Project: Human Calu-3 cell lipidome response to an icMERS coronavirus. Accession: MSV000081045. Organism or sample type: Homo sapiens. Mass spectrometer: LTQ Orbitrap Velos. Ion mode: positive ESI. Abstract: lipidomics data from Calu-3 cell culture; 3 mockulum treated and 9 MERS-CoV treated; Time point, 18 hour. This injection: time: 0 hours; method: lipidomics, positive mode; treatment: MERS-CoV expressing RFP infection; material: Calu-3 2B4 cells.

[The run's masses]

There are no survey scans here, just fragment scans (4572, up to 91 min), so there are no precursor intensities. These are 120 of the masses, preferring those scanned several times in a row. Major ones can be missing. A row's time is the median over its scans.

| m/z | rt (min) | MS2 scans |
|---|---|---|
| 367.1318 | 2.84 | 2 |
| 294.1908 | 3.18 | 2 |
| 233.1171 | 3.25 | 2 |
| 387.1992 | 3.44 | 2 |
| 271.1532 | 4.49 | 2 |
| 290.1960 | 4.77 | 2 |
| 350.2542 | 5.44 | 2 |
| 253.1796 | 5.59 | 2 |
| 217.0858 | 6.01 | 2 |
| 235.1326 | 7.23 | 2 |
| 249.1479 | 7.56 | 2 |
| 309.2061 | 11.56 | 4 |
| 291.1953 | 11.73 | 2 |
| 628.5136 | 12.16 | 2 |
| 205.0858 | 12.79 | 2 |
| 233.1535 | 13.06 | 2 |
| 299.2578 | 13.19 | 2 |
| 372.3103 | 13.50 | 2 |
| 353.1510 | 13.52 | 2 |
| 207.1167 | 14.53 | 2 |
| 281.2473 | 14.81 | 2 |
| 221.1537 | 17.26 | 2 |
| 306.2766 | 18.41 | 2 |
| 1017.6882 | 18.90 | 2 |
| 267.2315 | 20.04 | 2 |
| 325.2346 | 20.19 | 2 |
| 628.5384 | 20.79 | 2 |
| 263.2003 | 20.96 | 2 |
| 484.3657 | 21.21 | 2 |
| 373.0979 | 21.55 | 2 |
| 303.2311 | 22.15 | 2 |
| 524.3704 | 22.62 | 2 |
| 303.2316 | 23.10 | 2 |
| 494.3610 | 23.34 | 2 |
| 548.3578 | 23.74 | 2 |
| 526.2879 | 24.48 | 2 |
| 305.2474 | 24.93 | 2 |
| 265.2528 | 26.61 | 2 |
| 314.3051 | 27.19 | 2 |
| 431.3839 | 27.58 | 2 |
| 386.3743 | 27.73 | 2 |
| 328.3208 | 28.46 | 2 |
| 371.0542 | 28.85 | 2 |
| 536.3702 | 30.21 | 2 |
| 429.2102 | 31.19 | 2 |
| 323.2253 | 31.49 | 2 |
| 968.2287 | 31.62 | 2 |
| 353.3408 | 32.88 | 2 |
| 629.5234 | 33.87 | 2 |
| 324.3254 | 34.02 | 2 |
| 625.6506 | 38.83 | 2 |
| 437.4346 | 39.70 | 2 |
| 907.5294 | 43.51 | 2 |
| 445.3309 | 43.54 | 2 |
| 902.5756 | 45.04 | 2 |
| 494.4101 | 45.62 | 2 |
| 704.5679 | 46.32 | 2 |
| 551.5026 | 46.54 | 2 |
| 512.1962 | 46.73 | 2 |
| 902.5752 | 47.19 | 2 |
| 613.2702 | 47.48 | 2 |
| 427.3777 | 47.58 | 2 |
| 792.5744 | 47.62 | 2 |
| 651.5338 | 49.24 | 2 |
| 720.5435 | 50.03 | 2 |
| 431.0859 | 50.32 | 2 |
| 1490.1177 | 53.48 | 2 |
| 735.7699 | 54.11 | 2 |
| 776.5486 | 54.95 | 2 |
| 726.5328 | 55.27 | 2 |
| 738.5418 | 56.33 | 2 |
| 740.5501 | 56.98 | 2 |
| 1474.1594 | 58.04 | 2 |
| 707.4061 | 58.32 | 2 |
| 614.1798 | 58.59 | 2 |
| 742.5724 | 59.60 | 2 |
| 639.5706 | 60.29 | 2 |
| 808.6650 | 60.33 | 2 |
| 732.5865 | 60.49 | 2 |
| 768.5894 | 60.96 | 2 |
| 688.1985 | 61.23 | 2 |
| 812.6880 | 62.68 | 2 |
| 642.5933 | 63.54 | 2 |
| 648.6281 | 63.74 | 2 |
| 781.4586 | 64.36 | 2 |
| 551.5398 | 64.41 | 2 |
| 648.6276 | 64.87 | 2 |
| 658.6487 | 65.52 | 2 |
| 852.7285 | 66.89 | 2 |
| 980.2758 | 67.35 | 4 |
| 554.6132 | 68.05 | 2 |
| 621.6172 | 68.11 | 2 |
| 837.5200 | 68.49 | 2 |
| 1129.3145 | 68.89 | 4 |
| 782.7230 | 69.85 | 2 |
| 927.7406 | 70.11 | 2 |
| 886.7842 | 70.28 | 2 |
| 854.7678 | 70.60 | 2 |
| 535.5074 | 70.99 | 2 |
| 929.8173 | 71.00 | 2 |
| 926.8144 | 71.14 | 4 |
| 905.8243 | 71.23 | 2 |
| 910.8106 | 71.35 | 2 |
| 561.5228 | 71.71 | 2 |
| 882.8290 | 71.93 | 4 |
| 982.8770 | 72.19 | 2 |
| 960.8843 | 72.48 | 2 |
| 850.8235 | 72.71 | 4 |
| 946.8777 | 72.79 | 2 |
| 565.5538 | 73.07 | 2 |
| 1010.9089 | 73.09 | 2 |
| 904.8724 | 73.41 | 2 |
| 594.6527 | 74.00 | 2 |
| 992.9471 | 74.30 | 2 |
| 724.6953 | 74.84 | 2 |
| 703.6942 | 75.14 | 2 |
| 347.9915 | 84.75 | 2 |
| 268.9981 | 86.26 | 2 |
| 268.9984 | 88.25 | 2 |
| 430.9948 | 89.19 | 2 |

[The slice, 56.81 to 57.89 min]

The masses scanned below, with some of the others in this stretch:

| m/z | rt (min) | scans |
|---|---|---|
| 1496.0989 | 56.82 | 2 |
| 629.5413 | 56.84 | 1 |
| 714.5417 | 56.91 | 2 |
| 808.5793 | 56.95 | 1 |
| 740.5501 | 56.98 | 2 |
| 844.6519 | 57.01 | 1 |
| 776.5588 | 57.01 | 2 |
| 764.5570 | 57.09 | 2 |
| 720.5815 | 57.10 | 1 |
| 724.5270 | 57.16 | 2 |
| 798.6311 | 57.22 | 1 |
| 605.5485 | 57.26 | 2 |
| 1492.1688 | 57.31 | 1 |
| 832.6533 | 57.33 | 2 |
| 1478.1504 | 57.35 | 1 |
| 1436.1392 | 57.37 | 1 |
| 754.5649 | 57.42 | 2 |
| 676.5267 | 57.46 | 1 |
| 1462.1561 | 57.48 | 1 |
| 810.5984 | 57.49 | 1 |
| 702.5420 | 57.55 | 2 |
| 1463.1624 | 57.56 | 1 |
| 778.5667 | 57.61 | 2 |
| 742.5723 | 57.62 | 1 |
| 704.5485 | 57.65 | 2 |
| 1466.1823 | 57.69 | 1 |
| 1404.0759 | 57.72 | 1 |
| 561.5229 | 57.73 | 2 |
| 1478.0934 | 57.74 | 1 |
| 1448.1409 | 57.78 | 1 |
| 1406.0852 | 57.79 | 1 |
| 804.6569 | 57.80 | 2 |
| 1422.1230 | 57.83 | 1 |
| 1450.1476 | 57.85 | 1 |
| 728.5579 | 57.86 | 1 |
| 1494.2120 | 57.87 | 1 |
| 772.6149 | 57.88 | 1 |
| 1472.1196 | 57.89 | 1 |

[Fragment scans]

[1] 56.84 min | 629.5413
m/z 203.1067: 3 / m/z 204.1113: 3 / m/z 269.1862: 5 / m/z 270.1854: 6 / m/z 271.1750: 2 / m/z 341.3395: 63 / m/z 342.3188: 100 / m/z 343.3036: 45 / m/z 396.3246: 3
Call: Tentative composition C41H71O4+. What was isolated is the M+2 isotope of that ion.

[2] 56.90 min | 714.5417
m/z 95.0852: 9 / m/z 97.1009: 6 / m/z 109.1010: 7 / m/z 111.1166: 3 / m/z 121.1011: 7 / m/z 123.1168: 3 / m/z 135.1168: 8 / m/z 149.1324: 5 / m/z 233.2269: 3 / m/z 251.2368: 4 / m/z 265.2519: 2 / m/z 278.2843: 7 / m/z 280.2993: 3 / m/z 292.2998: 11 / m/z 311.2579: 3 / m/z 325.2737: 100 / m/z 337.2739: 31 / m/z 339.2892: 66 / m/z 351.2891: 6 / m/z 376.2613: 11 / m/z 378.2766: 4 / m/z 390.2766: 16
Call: Ion C40H77NO7P+, likely [M+H]+ of C40H76NO7P; structure open. (p = 0.99). Likely class: Glycerophospholipids.
Peak assignments:
- m/z 95.0852 C7H11+
- m/z 97.1009 C7H13+
- m/z 109.1010 C8H13+
- m/z 121.1011 C9H13+
- m/z 135.1168 C10H15+
- m/z 149.1324 C11H17+
- m/z 251.2368 C17H31O+
- m/z 278.2843 C19H36N+
- m/z 292.2998 C20H38N+
- m/z 325.2737 C20H37O3+
- m/z 337.2739 C21H37O3+
- m/z 339.2892 C21H39O3+
- m/z 351.2891 C22H39O3+
- m/z 376.2613 C19H39NO4P+
- m/z 378.2766 C19H41NO4P+
- m/z 390.2766 C20H41NO4P+

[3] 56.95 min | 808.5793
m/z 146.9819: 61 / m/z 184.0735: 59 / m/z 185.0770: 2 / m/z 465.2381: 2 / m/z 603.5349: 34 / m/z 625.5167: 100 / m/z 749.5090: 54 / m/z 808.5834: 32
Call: Tentative composition C44H84NNaO8P+. (p = 0.77). Likely class: Glycerophospholipids.
Peak assignments:
- m/z 146.9819 C2H5NaO4P+
- m/z 603.5349 C39H71O4+
- m/z 749.5090 C41H75NaO8P+ loss of C3H9N
- m/z 808.5834 C44H84NNaO8P+ (precursor)

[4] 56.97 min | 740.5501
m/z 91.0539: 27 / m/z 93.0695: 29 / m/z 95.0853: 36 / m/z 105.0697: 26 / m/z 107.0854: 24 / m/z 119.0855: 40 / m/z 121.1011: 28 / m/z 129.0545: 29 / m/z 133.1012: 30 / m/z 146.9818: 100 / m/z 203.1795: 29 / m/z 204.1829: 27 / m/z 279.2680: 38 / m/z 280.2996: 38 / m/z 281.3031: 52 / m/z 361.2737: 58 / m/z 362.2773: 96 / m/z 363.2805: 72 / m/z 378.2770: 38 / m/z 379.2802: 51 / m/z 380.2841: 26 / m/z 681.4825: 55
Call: Small ions: 133.1012 C10H13+, 129.0545 C6H9O3+, 121.1011 C9H13+, 119.0855 C9H11+, 107.0854 C8H11+, 105.0697 C8H9+, 95.0853 C7H11+, 93.0695 C7H9+, 91.0539 C7H7+.

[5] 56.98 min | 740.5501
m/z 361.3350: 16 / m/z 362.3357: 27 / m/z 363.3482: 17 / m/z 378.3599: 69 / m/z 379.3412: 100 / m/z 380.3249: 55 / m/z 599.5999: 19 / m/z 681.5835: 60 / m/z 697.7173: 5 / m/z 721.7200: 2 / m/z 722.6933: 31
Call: Tentative composition C42H77NO7P+. What was isolated is the M+2 isotope of that ion.

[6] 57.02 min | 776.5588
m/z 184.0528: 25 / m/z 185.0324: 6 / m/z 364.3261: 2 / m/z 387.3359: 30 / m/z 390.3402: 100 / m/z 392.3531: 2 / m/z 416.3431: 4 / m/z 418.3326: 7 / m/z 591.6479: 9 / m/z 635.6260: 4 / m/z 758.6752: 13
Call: Tentative composition C45H79NO7P+. This scan alone may not settle the call. (p = 0.65).
Peak assignments:
- m/z 418.3326 C26H44NO3+

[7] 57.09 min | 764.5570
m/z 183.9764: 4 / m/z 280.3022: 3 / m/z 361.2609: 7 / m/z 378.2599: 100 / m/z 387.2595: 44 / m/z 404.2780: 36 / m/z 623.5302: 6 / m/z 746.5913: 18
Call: The ion is C44H79NO7P+. This scan alone may not settle the call.

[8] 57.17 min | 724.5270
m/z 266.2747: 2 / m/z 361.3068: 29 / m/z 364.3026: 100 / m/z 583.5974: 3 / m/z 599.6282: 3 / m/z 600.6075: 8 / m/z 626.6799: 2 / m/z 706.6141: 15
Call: The ion is C41H75NO7P+. This scan alone may not settle the call.

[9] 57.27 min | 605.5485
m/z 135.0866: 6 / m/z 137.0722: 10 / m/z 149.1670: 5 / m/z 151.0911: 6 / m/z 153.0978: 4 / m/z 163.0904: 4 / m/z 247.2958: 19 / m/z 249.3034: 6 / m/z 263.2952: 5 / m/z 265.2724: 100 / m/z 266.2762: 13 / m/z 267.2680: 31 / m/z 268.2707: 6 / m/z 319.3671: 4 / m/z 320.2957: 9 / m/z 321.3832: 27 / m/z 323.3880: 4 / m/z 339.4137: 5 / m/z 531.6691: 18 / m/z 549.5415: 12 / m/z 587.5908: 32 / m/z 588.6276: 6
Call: The ion is C39H73O4+. This scan alone may not settle the call.

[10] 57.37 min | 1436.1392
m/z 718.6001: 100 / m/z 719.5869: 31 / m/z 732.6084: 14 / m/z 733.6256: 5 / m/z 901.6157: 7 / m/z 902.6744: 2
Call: Tentative composition C80H161N2O14P2+. This ion alone may not settle the call. Much of the strong signal is not assigned to this ion.

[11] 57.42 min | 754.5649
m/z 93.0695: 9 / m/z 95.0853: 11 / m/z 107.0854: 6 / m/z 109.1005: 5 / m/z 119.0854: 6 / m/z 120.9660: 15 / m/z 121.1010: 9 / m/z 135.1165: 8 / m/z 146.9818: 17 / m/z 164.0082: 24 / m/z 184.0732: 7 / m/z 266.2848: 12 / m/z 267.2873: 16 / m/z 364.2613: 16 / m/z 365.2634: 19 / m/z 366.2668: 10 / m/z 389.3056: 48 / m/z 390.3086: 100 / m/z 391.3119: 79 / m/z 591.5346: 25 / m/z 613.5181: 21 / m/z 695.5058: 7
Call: Small ions: 135.1165 C10H15+, 121.1010 C9H13+, 119.0854 C9H11+, 109.1005 C8H13+, 107.0854 C8H11+, 95.0853 C7H11+, 93.0695 C7H9+.

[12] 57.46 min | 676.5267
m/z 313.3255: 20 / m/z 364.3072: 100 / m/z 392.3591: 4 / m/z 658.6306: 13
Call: Tentative composition C37H75NO7P+. This scan alone may not settle the call.

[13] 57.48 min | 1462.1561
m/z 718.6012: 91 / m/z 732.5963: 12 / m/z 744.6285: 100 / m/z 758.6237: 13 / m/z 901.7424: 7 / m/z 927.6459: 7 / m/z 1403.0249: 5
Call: Tentative composition C80H164N2NaO14P2+. This ion alone may not settle the call. Much of the strong signal is not assigned to this ion.

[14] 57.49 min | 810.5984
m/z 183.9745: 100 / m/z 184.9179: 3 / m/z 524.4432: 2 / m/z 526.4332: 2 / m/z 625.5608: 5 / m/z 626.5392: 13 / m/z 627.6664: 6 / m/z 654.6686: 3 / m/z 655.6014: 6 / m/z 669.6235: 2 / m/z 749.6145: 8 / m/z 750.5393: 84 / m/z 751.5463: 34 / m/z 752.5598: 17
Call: The ion is C46H85NO8P+. This scan alone may not settle the call.

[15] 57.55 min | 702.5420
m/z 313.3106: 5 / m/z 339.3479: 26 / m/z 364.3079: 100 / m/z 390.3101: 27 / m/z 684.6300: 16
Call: Tentative composition C39H77NO7P+. This scan alone may not settle the call.

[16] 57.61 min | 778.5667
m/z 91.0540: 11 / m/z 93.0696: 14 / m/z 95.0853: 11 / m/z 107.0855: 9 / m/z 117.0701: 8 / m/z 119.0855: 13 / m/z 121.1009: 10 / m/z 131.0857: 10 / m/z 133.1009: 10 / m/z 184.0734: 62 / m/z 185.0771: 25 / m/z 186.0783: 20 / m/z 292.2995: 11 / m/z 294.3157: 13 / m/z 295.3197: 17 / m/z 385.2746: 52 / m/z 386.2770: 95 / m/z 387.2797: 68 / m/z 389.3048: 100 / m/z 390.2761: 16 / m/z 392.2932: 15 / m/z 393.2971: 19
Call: Small ions: 133.1009 C10H13+, 131.0857 C10H11+, 121.1009 C9H13+, 119.0855 C9H11+, 117.0701 C9H9+, 107.0855 C8H11+, 95.0853 C7H11+, 93.0696 C7H9+, 91.0540 C7H7+.

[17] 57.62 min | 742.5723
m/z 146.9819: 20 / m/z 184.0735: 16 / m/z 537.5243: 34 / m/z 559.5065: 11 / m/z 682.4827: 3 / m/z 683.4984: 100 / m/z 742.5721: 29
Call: Tentative composition C40H82NNaO7P+. (p = 0.71). Likely class: Glycerophospholipids.
Peak assignments:
- m/z 146.9819 C2H5NaO4P+
- m/z 537.5243 C35H69O3+
- m/z 683.4984 C37H73NaO7P+ loss of C3H9N
- m/z 742.5721 C40H82NNaO7P+ (precursor)

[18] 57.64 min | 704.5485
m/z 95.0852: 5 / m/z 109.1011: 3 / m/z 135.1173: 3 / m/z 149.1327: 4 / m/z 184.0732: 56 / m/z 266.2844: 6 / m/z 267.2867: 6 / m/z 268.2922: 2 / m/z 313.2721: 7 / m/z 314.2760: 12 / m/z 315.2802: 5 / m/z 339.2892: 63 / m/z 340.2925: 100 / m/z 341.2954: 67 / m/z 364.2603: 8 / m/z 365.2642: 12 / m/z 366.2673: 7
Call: Tentative composition C39H77NO7P+. What was isolated is the M+2 isotope of that ion. (p = 0.78)

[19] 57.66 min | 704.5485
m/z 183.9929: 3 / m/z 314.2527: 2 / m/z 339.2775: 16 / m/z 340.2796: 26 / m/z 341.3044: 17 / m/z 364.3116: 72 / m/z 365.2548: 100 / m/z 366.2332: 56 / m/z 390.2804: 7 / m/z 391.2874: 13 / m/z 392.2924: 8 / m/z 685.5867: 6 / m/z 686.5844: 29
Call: Tentative composition C39H77NO7P+. What was isolated is the M+2 isotope of that ion. (p = 0.60)

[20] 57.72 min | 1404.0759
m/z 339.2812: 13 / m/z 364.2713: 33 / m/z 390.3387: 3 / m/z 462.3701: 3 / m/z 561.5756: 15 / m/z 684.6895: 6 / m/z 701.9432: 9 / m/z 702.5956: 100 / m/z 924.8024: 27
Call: The ion is C78H153N2O14P2+. This ion alone may not settle the call. Much of the strong signal is not assigned to this ion.

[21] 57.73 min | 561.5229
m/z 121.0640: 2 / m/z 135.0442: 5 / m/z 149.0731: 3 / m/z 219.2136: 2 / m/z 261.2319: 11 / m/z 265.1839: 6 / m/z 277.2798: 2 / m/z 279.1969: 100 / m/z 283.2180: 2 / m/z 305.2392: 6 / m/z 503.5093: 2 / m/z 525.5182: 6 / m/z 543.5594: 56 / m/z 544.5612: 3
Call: Tentative composition C37H69O3+. This scan alone may not settle the call.

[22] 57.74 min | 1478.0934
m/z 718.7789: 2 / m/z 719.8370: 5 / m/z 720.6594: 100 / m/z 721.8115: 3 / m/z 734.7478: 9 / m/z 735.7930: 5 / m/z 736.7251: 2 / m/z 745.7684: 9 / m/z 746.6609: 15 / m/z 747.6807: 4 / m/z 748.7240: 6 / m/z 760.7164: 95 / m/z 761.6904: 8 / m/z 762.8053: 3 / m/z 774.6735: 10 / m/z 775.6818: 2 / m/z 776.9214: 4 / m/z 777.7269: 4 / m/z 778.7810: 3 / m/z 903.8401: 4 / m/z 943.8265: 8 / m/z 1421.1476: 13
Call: Tentative composition C82H156N2NaO14P2+. This ion alone may not settle the call. Much of the strong signal is not assigned to this ion.

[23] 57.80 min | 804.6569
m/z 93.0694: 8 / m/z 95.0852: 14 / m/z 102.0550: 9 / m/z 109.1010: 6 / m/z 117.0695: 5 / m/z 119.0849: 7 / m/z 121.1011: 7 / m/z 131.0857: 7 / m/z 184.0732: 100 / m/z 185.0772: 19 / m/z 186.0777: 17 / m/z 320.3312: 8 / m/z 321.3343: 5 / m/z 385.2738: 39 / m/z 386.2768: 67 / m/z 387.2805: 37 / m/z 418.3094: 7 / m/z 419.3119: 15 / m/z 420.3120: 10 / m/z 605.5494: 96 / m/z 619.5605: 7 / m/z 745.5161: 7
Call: Small ions: 131.0857 C10H11+, 121.1011 C9H13+, 119.0849 C9H11+, 117.0695 C9H9+, 109.1010 C8H13+, 102.0550 C4H8NO2+, 95.0852 C7H11+, 93.0694 C7H9+.

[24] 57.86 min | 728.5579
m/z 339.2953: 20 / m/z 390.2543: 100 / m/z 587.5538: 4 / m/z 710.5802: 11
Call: Probably PE O-36:3, C41H78NO7P, as [M+H]+. This scan alone may not settle the call. (p = 0.84)

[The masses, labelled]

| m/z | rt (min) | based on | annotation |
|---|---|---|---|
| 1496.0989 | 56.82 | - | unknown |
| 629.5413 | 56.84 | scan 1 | perhaps an isotope peak of C41H71O4+ |
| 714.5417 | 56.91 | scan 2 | probably C40H76NO7P [M+H]+ |
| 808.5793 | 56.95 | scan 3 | tentatively C44H84NNaO8P+ |
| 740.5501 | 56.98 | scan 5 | perhaps an isotope peak of C42H77NO7P+ |
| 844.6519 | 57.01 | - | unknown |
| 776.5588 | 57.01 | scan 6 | tentatively C45H79NO7P+ |
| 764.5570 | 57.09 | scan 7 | probably C44H79NO7P+ |
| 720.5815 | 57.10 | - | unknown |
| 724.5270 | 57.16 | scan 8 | probably C41H75NO7P+ |
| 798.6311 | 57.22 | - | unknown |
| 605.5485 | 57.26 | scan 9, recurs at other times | probably C39H73O4+ (perhaps background, or a peak's tail) |
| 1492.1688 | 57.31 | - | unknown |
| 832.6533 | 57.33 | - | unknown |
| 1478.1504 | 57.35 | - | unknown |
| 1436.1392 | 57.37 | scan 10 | tentatively C80H161N2O14P2+ (the spectrum may be mixed) |
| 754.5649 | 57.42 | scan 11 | unknown |
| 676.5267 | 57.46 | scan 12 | tentatively C37H75NO7P+ |
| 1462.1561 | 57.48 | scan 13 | tentatively C80H164N2NaO14P2+ (the spectrum may be mixed) |
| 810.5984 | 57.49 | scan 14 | probably C46H85NO8P+ |
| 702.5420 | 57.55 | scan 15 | tentatively C39H77NO7P+ |
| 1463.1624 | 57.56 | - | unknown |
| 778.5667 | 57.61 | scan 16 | unknown |
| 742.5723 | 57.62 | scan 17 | tentatively C40H82NNaO7P+ |
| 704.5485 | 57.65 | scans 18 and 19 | perhaps an isotope peak of C39H77NO7P+ |
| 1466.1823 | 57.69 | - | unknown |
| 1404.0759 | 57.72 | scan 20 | probably C78H153N2O14P2+ (the spectrum may be mixed) |
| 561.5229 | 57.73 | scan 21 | tentatively C37H69O3+ |
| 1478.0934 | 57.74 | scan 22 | tentatively C82H156N2NaO14P2+ (the spectrum may be mixed) |
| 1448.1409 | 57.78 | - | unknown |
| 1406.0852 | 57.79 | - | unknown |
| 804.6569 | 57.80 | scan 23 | unknown |
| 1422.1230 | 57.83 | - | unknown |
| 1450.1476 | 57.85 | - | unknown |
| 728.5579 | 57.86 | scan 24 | likely PE O-36:3, C41H78NO7P [M+H]+ |
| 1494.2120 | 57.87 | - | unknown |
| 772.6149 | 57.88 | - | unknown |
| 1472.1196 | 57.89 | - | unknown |